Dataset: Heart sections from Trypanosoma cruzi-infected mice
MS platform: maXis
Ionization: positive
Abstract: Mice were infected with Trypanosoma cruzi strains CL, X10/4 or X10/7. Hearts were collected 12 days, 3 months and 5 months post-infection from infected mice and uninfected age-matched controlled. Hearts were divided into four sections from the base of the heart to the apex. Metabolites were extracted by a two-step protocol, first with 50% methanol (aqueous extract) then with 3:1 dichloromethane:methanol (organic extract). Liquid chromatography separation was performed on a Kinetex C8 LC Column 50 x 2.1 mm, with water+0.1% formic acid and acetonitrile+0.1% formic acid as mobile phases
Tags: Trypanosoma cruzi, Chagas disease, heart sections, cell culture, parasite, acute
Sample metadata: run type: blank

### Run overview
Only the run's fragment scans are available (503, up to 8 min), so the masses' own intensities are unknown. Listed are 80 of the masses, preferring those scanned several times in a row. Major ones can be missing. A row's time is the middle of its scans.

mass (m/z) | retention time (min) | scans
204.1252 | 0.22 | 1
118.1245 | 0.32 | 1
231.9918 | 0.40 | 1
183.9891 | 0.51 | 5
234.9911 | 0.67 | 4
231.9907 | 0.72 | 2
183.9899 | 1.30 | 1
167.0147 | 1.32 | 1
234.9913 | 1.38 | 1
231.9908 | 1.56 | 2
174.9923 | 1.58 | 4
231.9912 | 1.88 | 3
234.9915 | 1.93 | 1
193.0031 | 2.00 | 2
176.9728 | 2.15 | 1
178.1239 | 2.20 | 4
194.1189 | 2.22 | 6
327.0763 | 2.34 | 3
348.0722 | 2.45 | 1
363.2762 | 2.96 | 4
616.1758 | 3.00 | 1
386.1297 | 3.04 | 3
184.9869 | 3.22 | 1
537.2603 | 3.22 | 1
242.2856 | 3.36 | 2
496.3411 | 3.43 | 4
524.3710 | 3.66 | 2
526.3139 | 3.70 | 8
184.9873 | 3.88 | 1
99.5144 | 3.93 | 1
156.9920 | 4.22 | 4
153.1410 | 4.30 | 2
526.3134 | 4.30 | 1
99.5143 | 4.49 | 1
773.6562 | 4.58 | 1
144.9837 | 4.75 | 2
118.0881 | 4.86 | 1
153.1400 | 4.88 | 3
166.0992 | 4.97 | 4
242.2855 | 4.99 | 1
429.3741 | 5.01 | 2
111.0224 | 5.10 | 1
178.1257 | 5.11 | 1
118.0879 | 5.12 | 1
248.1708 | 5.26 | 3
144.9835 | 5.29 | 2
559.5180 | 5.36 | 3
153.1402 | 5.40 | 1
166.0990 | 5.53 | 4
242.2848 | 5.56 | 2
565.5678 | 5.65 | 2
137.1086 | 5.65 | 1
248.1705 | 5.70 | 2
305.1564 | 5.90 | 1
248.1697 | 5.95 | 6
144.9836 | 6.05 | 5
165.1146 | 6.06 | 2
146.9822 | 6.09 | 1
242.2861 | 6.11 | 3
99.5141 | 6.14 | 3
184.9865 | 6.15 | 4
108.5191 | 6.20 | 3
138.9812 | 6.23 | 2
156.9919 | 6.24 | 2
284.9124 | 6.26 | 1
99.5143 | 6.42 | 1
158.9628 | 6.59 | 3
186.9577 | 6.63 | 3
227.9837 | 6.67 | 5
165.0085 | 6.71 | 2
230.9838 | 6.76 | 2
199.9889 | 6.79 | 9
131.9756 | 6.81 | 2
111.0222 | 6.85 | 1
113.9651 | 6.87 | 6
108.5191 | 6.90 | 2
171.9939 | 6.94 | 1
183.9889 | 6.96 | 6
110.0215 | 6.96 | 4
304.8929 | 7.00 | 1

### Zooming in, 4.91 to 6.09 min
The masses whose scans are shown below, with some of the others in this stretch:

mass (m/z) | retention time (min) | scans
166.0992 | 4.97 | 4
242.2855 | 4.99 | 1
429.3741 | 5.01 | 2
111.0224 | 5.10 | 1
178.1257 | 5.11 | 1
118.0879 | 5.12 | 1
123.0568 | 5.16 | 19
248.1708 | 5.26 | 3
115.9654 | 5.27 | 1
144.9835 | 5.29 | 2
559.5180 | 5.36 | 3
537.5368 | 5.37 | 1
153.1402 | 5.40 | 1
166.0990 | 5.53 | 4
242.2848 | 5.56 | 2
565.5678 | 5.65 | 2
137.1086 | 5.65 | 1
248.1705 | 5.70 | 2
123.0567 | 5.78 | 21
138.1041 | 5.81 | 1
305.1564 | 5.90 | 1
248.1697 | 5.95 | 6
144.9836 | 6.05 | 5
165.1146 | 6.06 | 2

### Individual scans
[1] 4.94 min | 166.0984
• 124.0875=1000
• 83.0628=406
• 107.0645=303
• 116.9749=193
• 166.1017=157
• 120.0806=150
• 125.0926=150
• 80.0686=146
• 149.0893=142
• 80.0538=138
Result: Composition C8H12N3O+; not identified further. A better scan would help confirm this.

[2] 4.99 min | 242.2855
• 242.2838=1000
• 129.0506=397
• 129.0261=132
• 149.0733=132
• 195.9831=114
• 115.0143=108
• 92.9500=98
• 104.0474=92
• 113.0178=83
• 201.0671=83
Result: Tentative composition C16H36N+. A better scan would help confirm this.

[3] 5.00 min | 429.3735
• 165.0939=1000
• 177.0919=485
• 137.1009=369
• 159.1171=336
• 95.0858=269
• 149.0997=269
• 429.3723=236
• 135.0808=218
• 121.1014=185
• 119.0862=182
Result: Composition C29H49O2+; not identified further. Much of the strong signal is not assigned to this ion.

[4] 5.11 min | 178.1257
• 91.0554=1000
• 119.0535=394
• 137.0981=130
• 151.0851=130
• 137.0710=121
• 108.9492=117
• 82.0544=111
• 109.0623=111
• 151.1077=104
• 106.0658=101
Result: Tentative formulas, best first: C8H20NOS+ 0.09.

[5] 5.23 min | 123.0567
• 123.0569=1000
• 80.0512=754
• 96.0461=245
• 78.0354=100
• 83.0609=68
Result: [M+H]+ of C6H6N2O; best candidate, uncertain: Nicotinamide, NC(=O)c1cccnc1. Confidence 0.57. Likely class: Pyridines and derivatives. A better scan would help confirm this.
Possible structures (probability):
Nicotinamide, NC(=O)c1cccnc1 as [M+H]+ 0.57
Isonicotinamide, NC(=O)c1ccncc1 as [M+H]+ 0.11
pyridin-1-ium-1-carboxamide, NC(=O)[n+]1ccccc1 as [M+H]+ 0.03
other 0.29
Peak assignments:
78.0354 C5H4N+ loss of CH3NO
80.0512 C5H6N+ loss of HNCO
96.0461 C5H6NO+ loss of HCN
123.0569 precursor

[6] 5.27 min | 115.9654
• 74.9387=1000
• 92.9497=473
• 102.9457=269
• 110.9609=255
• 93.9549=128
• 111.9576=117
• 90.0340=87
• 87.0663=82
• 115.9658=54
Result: Likely inorganic or metal-containing ion. Confidence 0.80.

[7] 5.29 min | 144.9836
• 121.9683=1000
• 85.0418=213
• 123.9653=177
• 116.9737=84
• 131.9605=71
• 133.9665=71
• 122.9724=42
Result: Tentative composition C5H2N2NaS+. A better scan would help confirm this. Much of the strong signal is not assigned to this ion.

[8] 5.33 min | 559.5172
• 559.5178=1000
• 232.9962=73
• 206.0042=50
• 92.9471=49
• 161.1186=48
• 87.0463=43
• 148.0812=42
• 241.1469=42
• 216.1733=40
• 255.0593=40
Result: Composition C34H68N2NaO2+; not identified further. Another ion of the same compound would help confirm this.

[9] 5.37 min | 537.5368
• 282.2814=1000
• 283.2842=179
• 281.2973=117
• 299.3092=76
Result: [M+H]+ of C34H68N2O2; a weak lead is N-[2-(hexadecanoylamino)ethyl]hexadecanamide, CCCCCCCCCCCCCCCC(=O)NCCNC(=O)CCCCCCCCCCCCCCC or something close to it. Confidence 0.67. Likely class: Fatty Acyls.
Peak assignments:
281.2973 C18H37N2+
282.2814 C18H36NO+

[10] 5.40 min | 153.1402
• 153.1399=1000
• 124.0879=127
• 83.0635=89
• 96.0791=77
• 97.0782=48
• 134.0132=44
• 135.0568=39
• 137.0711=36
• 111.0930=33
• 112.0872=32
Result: Composition C9H17N2+; not identified further. A better scan would help confirm this.

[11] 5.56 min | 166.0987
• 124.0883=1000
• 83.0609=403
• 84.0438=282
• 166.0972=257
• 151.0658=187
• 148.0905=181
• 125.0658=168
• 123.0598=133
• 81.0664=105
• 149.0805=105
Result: Composition C8H12N3O+; not identified further. A better scan would help confirm this.

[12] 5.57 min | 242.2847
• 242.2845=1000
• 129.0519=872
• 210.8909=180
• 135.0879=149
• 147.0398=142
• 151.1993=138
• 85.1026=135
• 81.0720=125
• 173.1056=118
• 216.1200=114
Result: Tentative composition C16H36N+. Much of the strong signal is not assigned to this ion.

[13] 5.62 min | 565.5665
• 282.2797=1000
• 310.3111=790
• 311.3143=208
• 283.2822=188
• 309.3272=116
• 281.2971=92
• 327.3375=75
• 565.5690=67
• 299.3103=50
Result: Likely N-[2-(hexadecanoylamino)ethyl]octadecanamide, CCCCCCCCCCCCCCCCCC(=O)NCCNC(=O)CCCCCCCCCCCCCCC or a close isomer (C36H72N2O2, [M+H]+). Confidence 0.73.
Peak assignments:
281.2971 C18H37N2+
282.2797 C18H36NO+
309.3272 C20H41N2+
310.3111 C20H40NO+
327.3375 C20H43N2O+
565.5690 precursor

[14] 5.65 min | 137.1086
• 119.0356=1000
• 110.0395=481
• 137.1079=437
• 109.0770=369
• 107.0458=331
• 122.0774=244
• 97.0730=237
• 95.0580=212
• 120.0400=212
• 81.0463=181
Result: Neutral losses: C2H4 to 109.0770, C4H8 to 81.0463. By mass alone: 109.0770 C6H9N2+, 81.0463 C4H5N2+.

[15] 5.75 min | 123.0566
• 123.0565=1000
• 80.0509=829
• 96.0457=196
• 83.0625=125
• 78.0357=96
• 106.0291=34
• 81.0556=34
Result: [M+H]+ of C6H6N2O, probably Nicotinamide, NC(=O)c1cccnc1. Confidence 0.89. Likely class: Pyridines and derivatives.
Possible structures for C6H6N2O [M+H]+ (probability):
Nicotinamide, NC(=O)c1cccnc1 0.89
other 0.11
Peak assignments:
80.0509 C5H6N+ loss of HNCO
96.0457 C5H6NO+ loss of HCN
106.0291 C6H4NO+ loss of NH3
123.0565 precursor

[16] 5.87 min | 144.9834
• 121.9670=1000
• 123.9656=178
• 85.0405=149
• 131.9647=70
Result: Tentative composition C5H2N2NaS+. A better scan would help confirm this. Much of the strong signal is not assigned to this ion.

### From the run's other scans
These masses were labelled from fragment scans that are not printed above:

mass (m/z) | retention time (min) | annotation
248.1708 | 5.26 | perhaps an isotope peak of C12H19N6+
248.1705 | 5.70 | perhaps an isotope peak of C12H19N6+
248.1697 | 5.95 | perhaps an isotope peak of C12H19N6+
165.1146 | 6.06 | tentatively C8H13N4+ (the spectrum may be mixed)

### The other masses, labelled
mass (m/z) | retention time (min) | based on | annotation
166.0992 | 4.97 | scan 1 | probably C8H12N3O+
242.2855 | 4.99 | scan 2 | tentatively C16H36N+
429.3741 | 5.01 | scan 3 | probably C29H49O2+ (the spectrum may be mixed)
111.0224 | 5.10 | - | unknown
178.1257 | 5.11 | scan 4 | unknown
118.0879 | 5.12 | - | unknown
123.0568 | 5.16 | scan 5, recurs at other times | tentatively Nicotinamide, C6H6N2O [M+H]+ (perhaps background, or a peak's tail)
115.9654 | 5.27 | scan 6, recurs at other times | probably an inorganic or metal-containing ion (perhaps background, or a peak's tail)
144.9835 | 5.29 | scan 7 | tentatively C5H2N2NaS+ (the spectrum may be mixed)
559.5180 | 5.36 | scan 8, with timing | probably [M+Na]+ of the molecule that gives 537.5368 (tentatively N-[2-(hexadecanoylamino)ethyl]hexadecanamide or an isomer), usually a lab contaminant
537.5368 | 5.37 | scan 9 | tentatively N-[2-(hexadecanoylamino)ethyl]hexadecanamide or an isomer, C34H68N2O2 [M+H]+, usually a lab contaminant
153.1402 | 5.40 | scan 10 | probably C9H17N2+
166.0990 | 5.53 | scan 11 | probably C8H12N3O+
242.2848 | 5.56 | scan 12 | tentatively C16H36N+ (the spectrum may be mixed)
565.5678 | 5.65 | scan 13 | likely N-[2-(hexadecanoylamino)ethyl]octadecanamide or an isomer, C36H72N2O2 [M+H]+, usually a lab contaminant
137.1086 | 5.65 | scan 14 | unknown
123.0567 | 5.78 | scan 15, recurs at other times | likely Nicotinamide, C6H6N2O [M+H]+ (perhaps background, or a peak's tail)
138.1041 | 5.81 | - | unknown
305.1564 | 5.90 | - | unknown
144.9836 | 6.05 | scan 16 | tentatively C5H2N2NaS+ (the spectrum may be mixed)

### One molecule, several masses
- At 5.37 min, 2 masses probably come from one molecule, tentatively N-[2-(hexadecanoylamino)ethyl]hexadecanamide or an isomer (C34H68N2O2), usually a lab contaminant: 537.5368 [M+H]+ and 559.5180 [M+Na]+.